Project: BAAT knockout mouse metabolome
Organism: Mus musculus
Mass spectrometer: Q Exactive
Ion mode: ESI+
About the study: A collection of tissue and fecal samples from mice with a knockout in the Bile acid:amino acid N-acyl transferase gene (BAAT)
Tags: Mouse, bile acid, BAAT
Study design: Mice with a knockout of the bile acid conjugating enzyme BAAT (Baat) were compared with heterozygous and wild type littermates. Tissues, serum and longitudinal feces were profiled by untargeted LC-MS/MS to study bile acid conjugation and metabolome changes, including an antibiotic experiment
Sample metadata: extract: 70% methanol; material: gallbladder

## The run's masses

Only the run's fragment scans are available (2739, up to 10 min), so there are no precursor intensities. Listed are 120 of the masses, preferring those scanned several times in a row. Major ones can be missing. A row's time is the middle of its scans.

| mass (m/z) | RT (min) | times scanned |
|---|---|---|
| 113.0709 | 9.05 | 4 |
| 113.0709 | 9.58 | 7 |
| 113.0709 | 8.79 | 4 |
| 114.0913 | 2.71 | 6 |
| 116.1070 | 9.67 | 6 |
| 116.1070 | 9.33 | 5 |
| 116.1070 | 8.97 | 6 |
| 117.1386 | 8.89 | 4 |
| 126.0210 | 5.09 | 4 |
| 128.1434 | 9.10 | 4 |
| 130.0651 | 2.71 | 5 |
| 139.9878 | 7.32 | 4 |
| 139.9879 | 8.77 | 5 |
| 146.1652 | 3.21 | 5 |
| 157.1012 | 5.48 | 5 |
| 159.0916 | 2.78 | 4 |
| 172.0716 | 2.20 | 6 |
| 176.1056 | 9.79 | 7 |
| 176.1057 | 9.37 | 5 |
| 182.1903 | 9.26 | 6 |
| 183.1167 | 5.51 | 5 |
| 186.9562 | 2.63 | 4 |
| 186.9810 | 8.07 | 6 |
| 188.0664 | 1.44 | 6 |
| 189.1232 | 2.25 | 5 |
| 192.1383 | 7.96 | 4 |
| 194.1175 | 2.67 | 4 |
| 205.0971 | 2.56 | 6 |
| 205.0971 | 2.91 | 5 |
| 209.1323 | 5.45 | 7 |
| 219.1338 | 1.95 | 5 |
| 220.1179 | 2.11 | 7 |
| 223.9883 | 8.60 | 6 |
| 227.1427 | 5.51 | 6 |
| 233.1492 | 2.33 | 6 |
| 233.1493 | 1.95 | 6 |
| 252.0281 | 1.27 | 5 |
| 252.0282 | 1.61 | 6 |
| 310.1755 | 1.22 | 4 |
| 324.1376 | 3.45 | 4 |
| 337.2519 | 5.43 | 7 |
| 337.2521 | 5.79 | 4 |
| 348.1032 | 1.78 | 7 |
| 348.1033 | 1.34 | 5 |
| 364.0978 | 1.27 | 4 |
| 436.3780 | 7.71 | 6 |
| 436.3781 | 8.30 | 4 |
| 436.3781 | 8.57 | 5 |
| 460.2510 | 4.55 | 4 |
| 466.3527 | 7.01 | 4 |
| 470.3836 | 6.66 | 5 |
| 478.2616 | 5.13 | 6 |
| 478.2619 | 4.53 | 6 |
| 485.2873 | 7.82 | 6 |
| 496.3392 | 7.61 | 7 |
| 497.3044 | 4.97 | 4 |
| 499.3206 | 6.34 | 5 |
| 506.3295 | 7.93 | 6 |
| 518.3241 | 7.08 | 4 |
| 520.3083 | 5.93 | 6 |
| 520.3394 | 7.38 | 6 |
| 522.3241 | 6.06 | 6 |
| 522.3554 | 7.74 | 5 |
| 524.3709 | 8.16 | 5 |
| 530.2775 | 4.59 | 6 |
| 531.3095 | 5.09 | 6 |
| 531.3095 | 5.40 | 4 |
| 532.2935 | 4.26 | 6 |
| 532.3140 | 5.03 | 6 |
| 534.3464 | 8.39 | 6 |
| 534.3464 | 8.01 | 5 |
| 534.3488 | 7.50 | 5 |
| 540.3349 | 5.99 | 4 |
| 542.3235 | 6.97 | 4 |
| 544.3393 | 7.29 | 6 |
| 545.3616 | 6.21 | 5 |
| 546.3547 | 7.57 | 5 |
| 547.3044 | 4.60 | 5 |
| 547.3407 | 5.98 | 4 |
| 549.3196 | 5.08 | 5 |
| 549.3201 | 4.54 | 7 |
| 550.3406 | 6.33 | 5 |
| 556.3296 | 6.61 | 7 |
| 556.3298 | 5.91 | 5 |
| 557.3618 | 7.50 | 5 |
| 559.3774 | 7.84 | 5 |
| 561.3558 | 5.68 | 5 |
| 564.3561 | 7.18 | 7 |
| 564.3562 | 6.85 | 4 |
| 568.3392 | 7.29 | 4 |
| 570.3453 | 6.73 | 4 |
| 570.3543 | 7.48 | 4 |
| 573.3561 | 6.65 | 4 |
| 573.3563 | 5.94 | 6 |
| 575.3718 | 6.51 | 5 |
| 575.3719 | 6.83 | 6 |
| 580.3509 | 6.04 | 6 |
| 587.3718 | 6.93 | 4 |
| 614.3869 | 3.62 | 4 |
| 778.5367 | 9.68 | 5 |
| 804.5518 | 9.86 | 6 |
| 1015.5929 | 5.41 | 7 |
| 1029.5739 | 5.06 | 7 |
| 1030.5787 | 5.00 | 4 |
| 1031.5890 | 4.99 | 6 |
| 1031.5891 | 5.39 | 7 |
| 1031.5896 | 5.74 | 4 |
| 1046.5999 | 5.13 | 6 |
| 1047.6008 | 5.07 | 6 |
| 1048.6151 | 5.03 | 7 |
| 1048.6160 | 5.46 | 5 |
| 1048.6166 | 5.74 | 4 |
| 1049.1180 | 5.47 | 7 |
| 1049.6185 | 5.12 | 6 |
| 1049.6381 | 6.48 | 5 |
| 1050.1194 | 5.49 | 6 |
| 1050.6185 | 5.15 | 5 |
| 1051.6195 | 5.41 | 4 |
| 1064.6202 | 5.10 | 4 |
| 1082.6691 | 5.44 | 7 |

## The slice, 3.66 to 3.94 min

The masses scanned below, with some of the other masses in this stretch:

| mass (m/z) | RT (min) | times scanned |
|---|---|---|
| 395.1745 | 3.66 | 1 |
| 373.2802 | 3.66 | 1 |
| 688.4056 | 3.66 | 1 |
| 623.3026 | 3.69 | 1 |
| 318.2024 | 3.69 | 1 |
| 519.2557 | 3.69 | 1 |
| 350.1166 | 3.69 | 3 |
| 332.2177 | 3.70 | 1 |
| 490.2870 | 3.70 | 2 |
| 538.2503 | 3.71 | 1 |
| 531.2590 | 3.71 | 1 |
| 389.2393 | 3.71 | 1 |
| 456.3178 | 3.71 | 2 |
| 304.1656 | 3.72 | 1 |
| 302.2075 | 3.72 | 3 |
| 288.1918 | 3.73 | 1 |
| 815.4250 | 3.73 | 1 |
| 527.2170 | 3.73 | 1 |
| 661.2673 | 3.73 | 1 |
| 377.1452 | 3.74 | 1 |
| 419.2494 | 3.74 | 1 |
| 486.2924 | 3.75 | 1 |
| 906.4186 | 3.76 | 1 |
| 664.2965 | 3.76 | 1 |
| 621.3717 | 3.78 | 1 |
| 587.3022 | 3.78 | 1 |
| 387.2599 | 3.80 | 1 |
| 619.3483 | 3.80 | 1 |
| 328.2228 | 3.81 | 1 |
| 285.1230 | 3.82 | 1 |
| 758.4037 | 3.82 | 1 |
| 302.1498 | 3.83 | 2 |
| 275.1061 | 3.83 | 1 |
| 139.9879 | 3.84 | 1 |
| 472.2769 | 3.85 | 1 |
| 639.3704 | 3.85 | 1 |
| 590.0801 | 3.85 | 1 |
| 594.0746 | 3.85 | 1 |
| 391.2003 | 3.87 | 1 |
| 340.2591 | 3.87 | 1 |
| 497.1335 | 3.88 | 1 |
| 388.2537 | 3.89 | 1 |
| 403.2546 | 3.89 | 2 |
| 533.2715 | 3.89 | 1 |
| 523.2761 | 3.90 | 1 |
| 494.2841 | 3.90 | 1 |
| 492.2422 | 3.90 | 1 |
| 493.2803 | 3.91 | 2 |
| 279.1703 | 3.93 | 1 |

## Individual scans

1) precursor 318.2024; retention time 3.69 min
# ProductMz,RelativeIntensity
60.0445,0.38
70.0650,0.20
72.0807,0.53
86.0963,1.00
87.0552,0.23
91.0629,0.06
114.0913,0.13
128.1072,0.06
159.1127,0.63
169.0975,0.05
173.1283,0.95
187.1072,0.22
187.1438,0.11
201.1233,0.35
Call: Ion C14H28N3O5+, likely [M+H]+ of C14H27N3O5; structure open. Confidence 0.98. Class: Carboxylic acids and derivatives.
Candidates for C14H27N3O5 [M+H]+, with the chance of each: Ser-Val-Ile, CCC(C)C(NC(=O)C(NC(=O)C(N)CO)C(C)C)C(=O)O, p=0.20; Ser-Val-Leu, CC(C)CC(NC(=O)C(NC(=O)C(N)CO)C(C)C)C(=O)O, p=0.15; Ser-Leu-Val, CC(C)CC(NC(=O)C(N)CO)C(=O)NC(C(=O)O)C(C)C, p=0.07; not listed, p=0.58
Assigned peaks: 201.1233: C9H17N2O3+; 187.1438: C9H19N2O2+; 187.1072: C8H15N2O3+; 173.1283: C8H17N2O2+; 169.0975: C8H13N2O2+; 159.1127: C7H15N2O2+; 128.1072: C7H14NO+; 114.0913: C6H12NO+; 87.0552: C3H7N2O+; 86.0963: C5H12N+; 72.0807: C4H10N+; 70.0650: C4H8N+; 60.0445: C2H6NO+

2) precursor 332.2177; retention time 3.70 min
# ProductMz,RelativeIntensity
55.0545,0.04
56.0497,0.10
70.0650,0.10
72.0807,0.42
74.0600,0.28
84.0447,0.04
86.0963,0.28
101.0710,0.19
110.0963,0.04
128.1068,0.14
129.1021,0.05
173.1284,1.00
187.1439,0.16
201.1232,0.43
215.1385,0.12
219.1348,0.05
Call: Ion C15H30N3O5+, likely [M+H]+ of C15H29N3O5; structure open. Confidence 0.99.
Candidates for C15H29N3O5 [M+H]+, with the chance of each: Thr-Val-Leu, CC(C)CC(NC(=O)C(NC(=O)C(N)C(C)O)C(C)C)C(=O)O, p=0.20; Thr-Val-Ile, CCC(C)C(NC(=O)C(NC(=O)C(N)C(C)O)C(C)C)C(=O)O, p=0.14; not listed, p=0.66
Assigned peaks: 215.1385: C10H19N2O3+; 201.1232: C9H17N2O3+; 187.1439: C9H19N2O2+; 173.1284: C8H17N2O2+; 129.1021: C6H13N2O+; 128.1068: C7H14NO+; 110.0963: C7H12N+; 101.0710: C4H9N2O+; 86.0963: C5H12N+; 84.0447: C4H6NO+; 74.0600: C3H8NO+; 72.0807: C4H10N+; 70.0650: C4H8N+; 56.0497: C3H6N+; 55.0545: C4H7+

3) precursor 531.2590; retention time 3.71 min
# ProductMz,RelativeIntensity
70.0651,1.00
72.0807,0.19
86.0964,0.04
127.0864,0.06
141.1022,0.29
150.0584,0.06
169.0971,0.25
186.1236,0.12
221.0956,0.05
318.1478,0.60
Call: Tentative composition C22H39N6O7S+. Confidence 0.70.
Candidates for C22H38N6O7S [M+H]+, with the chance of each: CSCCC(NC(=O)C(C)NC(=O)C1CCCN1C(=O)C(NC(=O)C(N)CC(N)=O)C(C)C)C(=O)O (in silico), p=0.17; not listed, p=0.83
Assigned peaks: 186.1236: C8H16N3O2+; 169.0971: C8H13N2O2+; 150.0584: C5H12NO2S+; 141.1022: C7H13N2O+; 127.0864: C6H11N2O+; 86.0964: C5H12N+; 72.0807: C4H10N+; 70.0651: C4H8N+

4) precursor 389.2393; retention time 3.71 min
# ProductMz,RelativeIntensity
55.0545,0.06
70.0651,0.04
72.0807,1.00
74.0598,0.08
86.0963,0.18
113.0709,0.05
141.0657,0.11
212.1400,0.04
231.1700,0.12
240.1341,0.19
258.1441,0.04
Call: Ion C17H33N4O6+, likely [M+H]+ of C17H32N4O6; structure open. Confidence 0.93. Class: Polypeptides. This scan alone may not settle the call.
Candidates for C17H32N4O6 [M+H]+, with the chance of each: CC(C)CC(NC(=O)C(NC(=O)CN)C(C)O)C(=O)NC(C(=O)O)C(C)C (in silico), p=0.15; not listed, p=0.85
Assigned peaks: 258.1441: C11H20N3O4+; 240.1341: C11H18N3O3+; 231.1700: C11H23N2O3+; 212.1400: C10H18N3O2+; 141.0657: C6H9N2O2+; 113.0709: C5H9N2O+; 86.0963: C5H12N+; 74.0598: C3H8NO+; 72.0807: C4H10N+; 70.0651: C4H8N+; 55.0545: C4H7+

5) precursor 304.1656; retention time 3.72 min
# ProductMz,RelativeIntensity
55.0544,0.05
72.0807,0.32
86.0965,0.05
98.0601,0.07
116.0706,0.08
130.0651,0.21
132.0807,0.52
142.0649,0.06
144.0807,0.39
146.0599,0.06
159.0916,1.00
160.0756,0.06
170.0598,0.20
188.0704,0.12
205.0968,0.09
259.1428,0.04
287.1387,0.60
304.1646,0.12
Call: Likely tryptophylvaline, CC(C)C(NC(=O)C(N)Cc1c[nH]c2ccccc12)C(=O)O or a close isomer (C16H21N3O3, [M+H]+). Confidence 0.74. Class: Carboxylic acids and derivatives.
Assigned peaks: 304.1646: precursor; 287.1387: C16H19N2O3+ (loss of NH3); 205.0968: C11H13N2O2+ (loss of C5H9NO); 188.0704: C11H10NO2+; 170.0598: C11H8NO+; 160.0756: C10H10NO+; 159.0916: C10H11N2+; 146.0599: C9H8NO+; 144.0807: C10H10N+; 142.0649: C10H8N+; 132.0807: C9H10N+; 130.0651: C9H8N+; 116.0706: C5H10NO2+; 98.0601: C5H8NO+; 86.0965: C5H12N+; 72.0807: C4H10N+; 55.0544: C4H7+

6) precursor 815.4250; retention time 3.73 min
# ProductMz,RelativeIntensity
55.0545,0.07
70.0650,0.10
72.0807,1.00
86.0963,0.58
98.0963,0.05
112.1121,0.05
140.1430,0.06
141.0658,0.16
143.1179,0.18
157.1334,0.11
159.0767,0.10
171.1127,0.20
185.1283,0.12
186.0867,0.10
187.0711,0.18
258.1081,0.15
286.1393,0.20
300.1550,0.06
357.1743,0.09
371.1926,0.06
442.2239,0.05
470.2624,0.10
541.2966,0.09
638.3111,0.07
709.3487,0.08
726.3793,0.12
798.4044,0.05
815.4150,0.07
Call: Comes out with scan 4, and together they fit one molecule, C17H32N4O6, as [M+H]+ there and [2M+K]+ here. Going by this scan only: Tentative composition C34H59N10O13+. Confidence 0.69.
Assigned peaks: 726.3793: C31H52N9O11+ (loss of C3H7NO2); 638.3111: C23H44N9O12+; 470.2624: C22H32N9O3+; 300.1550: C13H22N3O5+; 286.1393: C12H20N3O5+; 258.1081: C10H16N3O5+; 187.0711: C7H11N2O4+; 186.0867: C7H12N3O3+; 185.1283: C9H17N2O2+; 171.1127: C8H15N2O2+; 159.0767: C6H11N2O3+; 157.1334: C8H17N2O+; 143.1179: C7H15N2O+; 141.0658: C6H9N2O2+; 140.1430: C9H18N+; 112.1121: C7H14N+; 98.0963: C6H12N+; 86.0963: C5H12N+; 72.0807: C4H10N+; 70.0650: C4H8N+; 55.0545: C4H7+

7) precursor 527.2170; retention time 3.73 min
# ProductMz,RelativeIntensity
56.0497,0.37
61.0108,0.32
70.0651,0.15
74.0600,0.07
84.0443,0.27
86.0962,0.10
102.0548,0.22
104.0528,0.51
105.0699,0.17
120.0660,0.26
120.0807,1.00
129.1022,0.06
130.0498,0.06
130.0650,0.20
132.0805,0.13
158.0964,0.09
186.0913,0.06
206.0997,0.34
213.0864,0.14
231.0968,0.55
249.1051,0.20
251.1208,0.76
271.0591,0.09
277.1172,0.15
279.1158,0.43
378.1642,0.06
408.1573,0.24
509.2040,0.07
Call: Ion C23H35N4O8S+, likely [M+H]+ of C23H34N4O8S; structure open. Confidence 0.99. Class: Polypeptides.
Candidates for C23H34N4O8S [M+H]+, with the chance of each: CSCCC(N)C(=O)NC(Cc1ccccc1)C(=O)NC(CCC(=O)O)C(=O)NC(C(=O)O)C(C)O (in silico), p=0.20; not listed, p=0.80
Assigned peaks: 408.1573: C19H26N3O5S+; 277.1172: C14H17N2O4+; 251.1208: C13H19N2OS+; 249.1051: C13H17N2OS+; 231.0968: C9H15N2O5+; 213.0864: C9H13N2O4+; 206.0997: C12H16NS+; 186.0913: C12H12NO+; 158.0964: C11H12N+; 132.0805: C9H10N+; 130.0650: C9H8N+; 130.0498: C5H8NO3+; 129.1022: C6H13N2O+; 120.0807: C8H10N+; 120.0660: C4H10NO3+; 105.0699: C8H9+; 104.0528: C4H10NS+; 102.0548: C4H8NO2+; 86.0962: C5H12N+; 84.0443: C4H6NO+; 74.0600: C3H8NO+; 70.0651: C4H8N+; 61.0108: C2H5S+; 56.0497: C3H6N+

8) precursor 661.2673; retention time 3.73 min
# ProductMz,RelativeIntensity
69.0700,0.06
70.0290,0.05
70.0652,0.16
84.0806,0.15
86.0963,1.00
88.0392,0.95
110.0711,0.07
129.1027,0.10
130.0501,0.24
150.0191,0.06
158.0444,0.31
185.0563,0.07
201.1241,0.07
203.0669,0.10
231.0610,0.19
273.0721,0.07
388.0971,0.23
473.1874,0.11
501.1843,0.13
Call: Ion C26H41N6O14+, likely [M+H]+ of C26H40N6O14; structure open. Confidence 0.92. Class: Carboxylic acids and derivatives.
Candidates for C26H40N6O14 [M+H]+, with the chance of each: CCC(C)C(NC(=O)C(CC(=O)O)NC(=O)C(CC(=O)O)NC(=O)C(CC(=O)O)NC(C)=O)C(=O)NC(C)C(=O)NC(C)C(=O)O (in silico), p=0.20; not listed, p=0.80
Assigned peaks: 231.0610: C8H11N2O6+; 201.1241: C9H17N2O3+; 158.0444: C6H8NO4+; 150.0191: C7H4NO3+; 130.0501: C5H8NO3+; 129.1027: C6H13N2O+; 110.0711: C5H8N3+; 88.0392: C3H6NO2+; 86.0963: C5H12N+; 84.0806: C5H10N+; 70.0652: C4H8N+; 70.0290: C3H4NO+; 69.0700: C5H9+

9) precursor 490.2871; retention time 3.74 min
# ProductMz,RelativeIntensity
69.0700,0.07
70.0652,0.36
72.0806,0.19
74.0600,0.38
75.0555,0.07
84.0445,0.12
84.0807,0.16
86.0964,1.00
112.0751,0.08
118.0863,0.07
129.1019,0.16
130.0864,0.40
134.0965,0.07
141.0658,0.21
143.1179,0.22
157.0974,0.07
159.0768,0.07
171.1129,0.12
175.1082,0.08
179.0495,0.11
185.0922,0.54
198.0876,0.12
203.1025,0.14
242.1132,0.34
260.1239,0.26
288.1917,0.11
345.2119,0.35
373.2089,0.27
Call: Ion C21H40N5O8+, likely [M+H]+ of C21H39N5O8; structure open. Confidence 0.87.
Assigned peaks: 345.2119: C15H29N4O5+; 288.1917: C13H26N3O4+; 260.1239: C10H18N3O5+; 242.1132: C10H16N3O4+; 203.1025: C8H15N2O4+; 198.0876: C8H12N3O3+; 185.0922: C8H13N2O3+; 179.0495: C13H7O+; 175.1082: C7H15N2O3+; 171.1129: C8H15N2O2+; 159.0768: C6H11N2O3+; 157.0974: C7H13N2O2+; 143.1179: C7H15N2O+; 141.0658: C6H9N2O2+; 134.0965: C9H12N+; 130.0864: C6H12NO2+; 129.1019: C6H13N2O+; 118.0863: C5H12NO2+; 112.0751: C6H10NO+; 86.0964: C5H12N+; 84.0807: C5H10N+; 84.0445: C4H6NO+; 75.0555: C2H7N2O+; 74.0600: C3H8NO+; 72.0806: C4H10N+; 70.0652: C4H8N+; 69.0700: C5H9+

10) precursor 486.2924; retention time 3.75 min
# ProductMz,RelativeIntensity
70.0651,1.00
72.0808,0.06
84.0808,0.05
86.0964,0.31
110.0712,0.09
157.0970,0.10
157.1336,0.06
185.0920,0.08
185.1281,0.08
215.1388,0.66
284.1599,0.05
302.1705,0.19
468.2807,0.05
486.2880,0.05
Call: Ion C22H40N5O7+, likely [M+H]+ of C22H39N5O7; structure open. Confidence 0.98. Class: Polypeptides.
Candidates for C22H39N5O7 [M+H]+, with the chance of each: CC(C)CC(NC(=O)C(C)N)C(=O)NC(CO)C(=O)N1CCCC1C(=O)NC(C(=O)O)C(C)C (in silico), p=0.06; CC(C)CC(N)C(=O)NC(C)C(=O)NC(CO)C(=O)N1CCCC1C(=O)NC(C(=O)O)C(C)C (in silico), p=0.06; not listed, p=0.88
Assigned peaks: 486.2880: precursor; 468.2807: C22H38N5O6+ (loss of H2O); 302.1705: C13H24N3O5+; 284.1599: C13H22N3O4+; 215.1388: C10H19N2O3+; 185.1281: C9H17N2O2+; 185.0920: C8H13N2O3+; 157.1336: C8H17N2O+; 157.0970: C7H13N2O2+; 110.0712: C5H8N3+; 86.0964: C5H12N+; 84.0808: C5H10N+; 72.0808: C4H10N+; 70.0651: C4H8N+

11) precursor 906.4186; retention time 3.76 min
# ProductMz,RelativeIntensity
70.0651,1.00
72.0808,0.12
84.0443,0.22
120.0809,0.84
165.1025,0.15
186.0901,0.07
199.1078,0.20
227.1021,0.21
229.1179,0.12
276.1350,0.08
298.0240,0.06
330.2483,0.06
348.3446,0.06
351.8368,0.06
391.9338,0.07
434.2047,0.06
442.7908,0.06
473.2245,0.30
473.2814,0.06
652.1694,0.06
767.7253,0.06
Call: Low-mass fragments fit 165.1025 C9H13N2O+, 120.0809 C8H10N+, 84.0443 C4H6NO+, 72.0808 C4H10N+, 70.0651 C4H8N+. Often a marker: 120.0809 (phenylalanine immonium), 84.0443 (glutamate or glutamine fragment), 70.0651 (proline immonium); isomers are possible. No formula scored well. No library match.

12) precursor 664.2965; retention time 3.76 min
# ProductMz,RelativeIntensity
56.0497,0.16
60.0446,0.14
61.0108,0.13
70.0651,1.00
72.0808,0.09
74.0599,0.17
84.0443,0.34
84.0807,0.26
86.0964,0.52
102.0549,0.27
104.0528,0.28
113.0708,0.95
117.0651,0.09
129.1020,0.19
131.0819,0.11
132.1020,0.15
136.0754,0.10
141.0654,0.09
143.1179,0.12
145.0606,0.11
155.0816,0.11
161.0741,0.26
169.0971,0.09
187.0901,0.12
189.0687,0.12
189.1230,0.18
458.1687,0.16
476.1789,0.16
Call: Ion C26H46N7O11S+, likely [M+H]+ of C26H45N7O11S; structure open. Confidence 0.86.
Assigned peaks: 189.1230: C8H17N2O3+; 189.0687: C7H13N2O2S+; 187.0901: C8H15N2OS+; 169.0971: C8H13N2O2+; 161.0741: C6H13N2OS+; 155.0816: C7H11N2O2+; 145.0606: C5H9N2O3+; 143.1179: C7H15N2O+; 141.0654: C6H9N2O2+; 136.0754: C8H10NO+; 132.1020: C6H14NO2+; 131.0819: C5H11N2O2+; 129.1020: C6H13N2O+; 117.0651: C4H9N2O2+; 113.0708: C5H9N2O+; 104.0528: C4H10NS+; 102.0549: C4H8NO2+; 86.0964: C5H12N+; 84.0807: C5H10N+; 84.0443: C4H6NO+; 74.0599: C3H8NO+; 72.0808: C4H10N+; 70.0651: C4H8N+; 61.0108: C2H5S+; 60.0446: C2H6NO+; 56.0497: C3H6N+

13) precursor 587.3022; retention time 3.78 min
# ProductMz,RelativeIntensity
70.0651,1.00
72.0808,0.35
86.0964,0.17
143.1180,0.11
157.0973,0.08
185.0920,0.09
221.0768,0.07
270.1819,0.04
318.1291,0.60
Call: Ion C25H43N6O10+, likely [M+H]+ of C25H42N6O10; structure open. This scan alone may not settle the call. Confidence 0.90.
Assigned peaks: 318.1291: C12H20N3O7+; 270.1819: C13H24N3O3+; 221.0768: C7H13N2O6+; 185.0920: C8H13N2O3+; 157.0973: C7H13N2O2+; 143.1180: C7H15N2O+; 86.0964: C5H12N+; 72.0808: C4H10N+; 70.0651: C4H8N+

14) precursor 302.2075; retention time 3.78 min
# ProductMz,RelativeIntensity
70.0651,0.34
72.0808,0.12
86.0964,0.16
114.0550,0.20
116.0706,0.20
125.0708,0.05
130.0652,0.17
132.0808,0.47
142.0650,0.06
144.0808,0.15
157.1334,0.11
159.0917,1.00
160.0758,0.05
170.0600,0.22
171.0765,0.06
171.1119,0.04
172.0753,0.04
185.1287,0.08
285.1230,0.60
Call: Ion C14H28N3O4+, likely [M+H]+ of C14H27N3O4; structure open. Confidence 0.87.
Assigned peaks: 185.1287: C9H17N2O2+; 171.1119: C8H15N2O2+; 171.0765: C7H11N2O3+; 160.0758: C10H10NO+; 159.0917: C10H11N2+; 157.1334: C8H17N2O+; 144.0808: C10H10N+; 142.0650: C10H8N+; 132.0808: C9H10N+; 130.0652: C9H8N+; 125.0708: C6H9N2O+; 116.0706: C5H10NO2+; 114.0550: C5H8NO2+; 86.0964: C5H12N+; 72.0808: C4H10N+; 70.0651: C4H8N+

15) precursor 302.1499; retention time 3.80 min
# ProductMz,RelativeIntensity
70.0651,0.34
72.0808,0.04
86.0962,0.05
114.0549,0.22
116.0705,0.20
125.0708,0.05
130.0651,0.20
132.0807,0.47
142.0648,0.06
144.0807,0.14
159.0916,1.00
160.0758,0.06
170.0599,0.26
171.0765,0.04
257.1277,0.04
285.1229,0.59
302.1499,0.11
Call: Formula C16H19N3O3, ion [M+H]+. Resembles trp-pro (c1ccc2c(CC(N)C(=O)N3CCCC3C(=O)O)c[nH]c2c1) but not peak for peak; possibly an isomer. Class: Organic acids and derivatives > Carboxylic acids and derivatives.
Assigned peaks: 302.1499: precursor; 285.1229: C16H17N2O3+ (loss of NH3); 257.1277: C15H17N2O2+ (loss of CH3NO); 170.0599: C11H8NO+; 159.0916: C10H11N2+; 144.0807: C10H10N+; 132.0807: C9H10N+

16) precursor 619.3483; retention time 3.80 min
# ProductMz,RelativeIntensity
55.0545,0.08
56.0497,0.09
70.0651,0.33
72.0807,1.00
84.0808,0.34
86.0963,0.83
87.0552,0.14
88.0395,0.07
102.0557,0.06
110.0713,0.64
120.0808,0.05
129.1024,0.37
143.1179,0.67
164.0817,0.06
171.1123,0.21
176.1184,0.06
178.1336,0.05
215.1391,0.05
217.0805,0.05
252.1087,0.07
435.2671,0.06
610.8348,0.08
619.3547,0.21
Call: Low-mass fragments fit 143.1179 C7H15N2O+, 129.1024 C6H13N2O+, 110.0713 C5H8N3+, 88.0395 C3H6NO2+, 87.0552 C3H7N2O+, 86.0963 C5H12N+, 84.0808 C5H10N+, 72.0807 C4H10N+, 70.0651 C4H8N+, 56.0497 C3H6N+, 55.0545 C4H7+. Often a marker: 110.0713 (histidine immonium), 86.0963 (leucine or isoleucine immonium), 84.0808 (lysine or pipecolate immonium); isomers are possible. Ranked ion formulas (unconfirmed): C27H51N6O8S+ 0.24; C35H47N4O6+ 0.09. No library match.

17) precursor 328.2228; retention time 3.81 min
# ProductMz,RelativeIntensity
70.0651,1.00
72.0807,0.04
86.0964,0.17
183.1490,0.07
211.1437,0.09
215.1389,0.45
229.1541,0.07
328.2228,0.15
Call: Ion C16H30N3O4+, likely [M+H]+ of C16H29N3O4; structure open. Confidence 0.99. Class: Carboxylic acids and derivatives.
Candidates for C16H29N3O4 [M+H]+, with the chance of each: Ile-Pro-Val, CCC(C)C(N)C(=O)N1CCCC1C(=O)NC(C(=O)O)C(C)C, p=0.28; Leu-Pro-Val, CC(C)CC(N)C(=O)N1CCCC1C(=O)NC(C(=O)O)C(C)C, p=0.10; CCC(C)C(NC(=O)C1CCCN1C(=O)C(N)C(C)C)C(=O)O, p=0.03; not listed, p=0.59
Assigned peaks: 328.2228: precursor; 229.1541: C11H21N2O3+ (loss of C5H9NO); 215.1389: C10H19N2O3+; 211.1437: C11H19N2O2+; 183.1490: C10H19N2O+; 86.0964: C5H12N+; 72.0807: C4H10N+; 70.0651: C4H8N+

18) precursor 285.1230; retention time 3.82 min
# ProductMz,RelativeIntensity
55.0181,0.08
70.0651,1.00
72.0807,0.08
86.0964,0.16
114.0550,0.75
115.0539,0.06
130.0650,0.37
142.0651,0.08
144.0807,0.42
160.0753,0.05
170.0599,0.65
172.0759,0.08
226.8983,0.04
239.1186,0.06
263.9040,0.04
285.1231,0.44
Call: Comes out with scan 15, and together they fit one molecule, C16H19N3O3, as [M+H]+ there and [M+H-NH3]+ here. So this ion is probably C16H17N2O3+.
Assigned peaks: 285.1231: precursor; 239.1186: C15H15N2O+ (loss of CH2O2); 172.0759: C11H10NO+; 170.0599: C11H8NO+; 160.0753: C10H10NO+; 144.0807: C10H10N+; 142.0651: C10H8N+; 130.0650: C9H8N+; 115.0539: C9H7+; 114.0550: C5H8NO2+; 72.0807: C4H10N+; 70.0651: C4H8N+; 55.0181: C3H3O+

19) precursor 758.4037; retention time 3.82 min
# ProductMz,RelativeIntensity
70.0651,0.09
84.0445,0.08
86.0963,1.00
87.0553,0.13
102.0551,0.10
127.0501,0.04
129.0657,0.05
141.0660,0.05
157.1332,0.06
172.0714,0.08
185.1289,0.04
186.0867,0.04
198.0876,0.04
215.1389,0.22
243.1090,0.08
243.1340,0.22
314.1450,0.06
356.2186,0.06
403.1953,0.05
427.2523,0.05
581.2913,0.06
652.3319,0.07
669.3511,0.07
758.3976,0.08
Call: Ion C32H56N9O12+, likely [M+H]+ of C32H55N9O12; structure open. Confidence 0.82.
Assigned peaks: 758.3976: precursor; 581.2913: C26H41N6O9+; 403.1953: C19H31O9+; 243.1340: C11H19N2O4+; 215.1389: C10H19N2O3+; 198.0876: C8H12N3O3+; 186.0867: C7H12N3O3+; 185.1289: C9H17N2O2+; 172.0714: C6H10N3O3+; 157.1332: C8H17N2O+; 141.0660: C6H9N2O2+; 129.0657: C5H9N2O2+; 127.0501: C5H7N2O2+; 102.0551: C4H8NO2+; 87.0553: C3H7N2O+; 86.0963: C5H12N+; 84.0445: C4H6NO+; 70.0651: C4H8N+

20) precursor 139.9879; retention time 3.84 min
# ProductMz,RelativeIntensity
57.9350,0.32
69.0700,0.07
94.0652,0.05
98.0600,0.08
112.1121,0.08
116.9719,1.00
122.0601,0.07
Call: Likely inorganic or metal-containing ion. This scan alone may not settle the call. Confidence 0.78.

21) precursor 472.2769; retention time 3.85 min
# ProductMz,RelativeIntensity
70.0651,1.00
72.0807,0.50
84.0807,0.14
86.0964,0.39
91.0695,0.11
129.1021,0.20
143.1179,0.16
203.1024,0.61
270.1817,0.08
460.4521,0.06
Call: Ion C21H38N5O7+, likely [M+H]+ of C21H37N5O7; structure open. Confidence 0.85. Class: Polypeptides.
Assigned peaks: 270.1817: C13H24N3O3+; 203.1024: C8H15N2O4+; 143.1179: C7H15N2O+; 129.1021: C6H13N2O+; 86.0964: C5H12N+; 84.0807: C5H10N+; 72.0807: C4H10N+; 70.0651: C4H8N+

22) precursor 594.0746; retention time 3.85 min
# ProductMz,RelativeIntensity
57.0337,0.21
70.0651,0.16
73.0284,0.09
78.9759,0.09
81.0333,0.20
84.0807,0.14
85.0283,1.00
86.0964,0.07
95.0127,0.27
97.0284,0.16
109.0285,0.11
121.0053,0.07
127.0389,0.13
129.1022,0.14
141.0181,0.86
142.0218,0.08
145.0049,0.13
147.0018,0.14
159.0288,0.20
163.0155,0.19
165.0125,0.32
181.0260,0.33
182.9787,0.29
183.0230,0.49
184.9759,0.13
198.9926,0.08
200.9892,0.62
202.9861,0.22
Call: Low-mass fragments fit 159.0288 C6H7O5+, 141.0181 C6H5O4+, 129.1022 C6H13N2O+, 127.0389 C6H7O3+, 109.0285 C6H5O2+, 97.0284 C5H5O2+, 95.0127 C5H3O2+, 86.0964 C5H12N+, 85.0283 C4H5O2+, 84.0807 C5H10N+, 81.0333 C5H5O+, 73.0284 C3H5O2+, 70.0651 C4H8N+, 57.0337 C3H5O+. Often a marker: 70.0651 (proline immonium); isomers are possible. No formula scored well. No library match.

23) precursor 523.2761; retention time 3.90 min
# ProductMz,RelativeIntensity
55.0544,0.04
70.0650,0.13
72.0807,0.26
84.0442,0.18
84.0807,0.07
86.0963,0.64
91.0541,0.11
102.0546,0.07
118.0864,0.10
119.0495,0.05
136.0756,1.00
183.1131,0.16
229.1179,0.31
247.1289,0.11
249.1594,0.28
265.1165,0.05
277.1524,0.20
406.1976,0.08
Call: Ion C25H39N4O8+, likely [M+H]+ of C25H38N4O8; structure open. Confidence 0.96. Class: Polypeptides.
Candidates for C25H38N4O8 [M+H]+, with the chance of each: CC(C)CC(NC(=O)C(N)Cc1ccc(O)cc1)C(=O)NC(CCC(=O)O)C(=O)NC(C(=O)O)C(C)C (in silico), p=0.08; CCC(C)C(NC(=O)C(N)Cc1ccc(O)cc1)C(=O)NC(CCC(=O)O)C(=O)NC(C(=O)O)C(C)C (in silico), p=0.05; not listed, p=0.87
Assigned peaks: 406.1976: C20H28N3O6+; 249.1594: C14H21N2O2+; 247.1289: C10H19N2O5+; 229.1179: C10H17N2O4+; 183.1131: C9H15N2O2+; 136.0756: C8H10NO+; 119.0495: C8H7O+; 118.0864: C5H12NO2+; 102.0546: C4H8NO2+; 91.0541: C7H7+; 86.0963: C5H12N+; 84.0807: C5H10N+; 84.0442: C4H6NO+; 72.0807: C4H10N+; 70.0650: C4H8N+; 55.0544: C4H7+

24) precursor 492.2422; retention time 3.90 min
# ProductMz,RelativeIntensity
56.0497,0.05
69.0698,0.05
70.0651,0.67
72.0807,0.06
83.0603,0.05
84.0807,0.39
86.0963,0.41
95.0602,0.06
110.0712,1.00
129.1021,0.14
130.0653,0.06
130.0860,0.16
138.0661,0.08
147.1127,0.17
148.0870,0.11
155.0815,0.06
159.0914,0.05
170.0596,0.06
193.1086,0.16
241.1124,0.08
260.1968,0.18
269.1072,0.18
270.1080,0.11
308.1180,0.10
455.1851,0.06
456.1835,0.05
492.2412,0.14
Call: Low-mass fragments fit 155.0815 C7H11N2O2+, 148.0870 C8H10N3+, 147.1127 C6H15N2O2+, 138.0661 C6H8N3O+, 130.0860 C6H12NO2+, 130.0653 C9H8N+, 129.1021 C6H13N2O+, 110.0712 C5H8N3+, 95.0602 C5H7N2+, 86.0963 C5H12N+, 84.0807 C5H10N+, 72.0807 C4H10N+, 70.0651 C4H8N+, 69.0698 C5H9+, 56.0497 C3H6N+. Often a marker: 110.0712 (histidine immonium), 86.0963 (leucine or isoleucine immonium), 84.0807 (lysine or pipecolate immonium); isomers are possible. No formula scored well. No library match.

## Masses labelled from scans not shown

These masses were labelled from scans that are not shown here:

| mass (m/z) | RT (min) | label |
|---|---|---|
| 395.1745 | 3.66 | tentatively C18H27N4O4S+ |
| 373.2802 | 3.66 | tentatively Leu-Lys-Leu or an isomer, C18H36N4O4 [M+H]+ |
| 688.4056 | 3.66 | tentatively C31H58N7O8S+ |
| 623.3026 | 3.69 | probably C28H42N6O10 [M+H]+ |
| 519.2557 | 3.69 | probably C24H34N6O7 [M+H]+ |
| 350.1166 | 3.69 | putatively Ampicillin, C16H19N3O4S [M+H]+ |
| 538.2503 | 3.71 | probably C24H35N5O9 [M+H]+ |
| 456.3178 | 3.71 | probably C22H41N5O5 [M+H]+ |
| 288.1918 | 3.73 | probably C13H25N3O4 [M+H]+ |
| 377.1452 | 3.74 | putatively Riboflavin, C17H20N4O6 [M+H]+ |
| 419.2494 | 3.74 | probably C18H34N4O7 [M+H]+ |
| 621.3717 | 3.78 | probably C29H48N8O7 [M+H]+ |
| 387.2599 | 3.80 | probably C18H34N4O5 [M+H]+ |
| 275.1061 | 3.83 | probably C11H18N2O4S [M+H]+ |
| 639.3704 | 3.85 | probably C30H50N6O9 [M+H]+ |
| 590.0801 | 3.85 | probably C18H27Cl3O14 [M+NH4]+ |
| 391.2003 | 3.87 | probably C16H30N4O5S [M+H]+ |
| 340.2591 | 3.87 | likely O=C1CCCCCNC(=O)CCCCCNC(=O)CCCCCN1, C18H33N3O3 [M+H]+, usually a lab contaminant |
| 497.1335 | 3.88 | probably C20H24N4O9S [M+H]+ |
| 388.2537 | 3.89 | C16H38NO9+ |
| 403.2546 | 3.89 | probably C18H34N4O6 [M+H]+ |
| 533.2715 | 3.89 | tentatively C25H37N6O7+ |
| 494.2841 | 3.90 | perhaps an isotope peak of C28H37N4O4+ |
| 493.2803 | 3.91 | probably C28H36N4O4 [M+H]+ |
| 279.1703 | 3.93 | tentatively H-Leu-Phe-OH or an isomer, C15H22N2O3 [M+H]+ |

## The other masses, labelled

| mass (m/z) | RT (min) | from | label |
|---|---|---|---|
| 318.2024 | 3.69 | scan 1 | probably C14H27N3O5 [M+H]+ |
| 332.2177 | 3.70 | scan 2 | probably C15H29N3O5 [M+H]+ |
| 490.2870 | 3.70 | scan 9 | probably C21H39N5O8 [M+H]+ |
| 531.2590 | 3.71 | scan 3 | tentatively C22H39N6O7S+ |
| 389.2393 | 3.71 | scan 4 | probably C17H32N4O6 [M+H]+ |
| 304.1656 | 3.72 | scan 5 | likely tryptophylvaline or an isomer, C16H21N3O3 [M+H]+ |
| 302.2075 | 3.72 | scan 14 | probably C14H27N3O4 [M+H]+ |
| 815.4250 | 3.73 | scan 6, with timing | tentatively C34H59N10O13+, though it may just be [2M+K]+ of the molecule that gives 389.2393 (C17H32N4O6) |
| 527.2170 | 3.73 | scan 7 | probably C23H34N4O8S [M+H]+ |
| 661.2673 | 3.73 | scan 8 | probably C26H40N6O14 [M+H]+ |
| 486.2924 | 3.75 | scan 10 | probably C22H39N5O7 [M+H]+ |
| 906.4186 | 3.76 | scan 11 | unassigned |
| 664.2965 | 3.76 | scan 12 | probably C26H45N7O11S [M+H]+ |
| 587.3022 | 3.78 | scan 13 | probably C25H42N6O10 [M+H]+ |
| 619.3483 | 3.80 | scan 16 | unassigned |
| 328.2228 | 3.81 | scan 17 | probably C16H29N3O4 [M+H]+ |
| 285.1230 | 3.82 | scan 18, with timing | probably [M+H-NH3]+ of the molecule that gives 302.1498 (tentatively trp-pro or an isomer) |
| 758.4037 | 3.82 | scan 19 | probably C32H55N9O12 [M+H]+ |
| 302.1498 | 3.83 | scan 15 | tentatively trp-pro or an isomer, C16H19N3O3 [M+H]+ |
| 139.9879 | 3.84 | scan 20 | probably an inorganic or metal-containing ion |
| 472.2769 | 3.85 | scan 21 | probably C21H37N5O7 [M+H]+ |
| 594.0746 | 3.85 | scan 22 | unassigned |
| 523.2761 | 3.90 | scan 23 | probably C25H38N4O8 [M+H]+ |
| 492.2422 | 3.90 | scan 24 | unassigned |

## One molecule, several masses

- At 3.83 min, 2 masses probably come from one molecule, tentatively trp-pro or an isomer (C16H19N3O3): 302.1498 [M+H]+ and 285.1230 [M+H-NH3]+.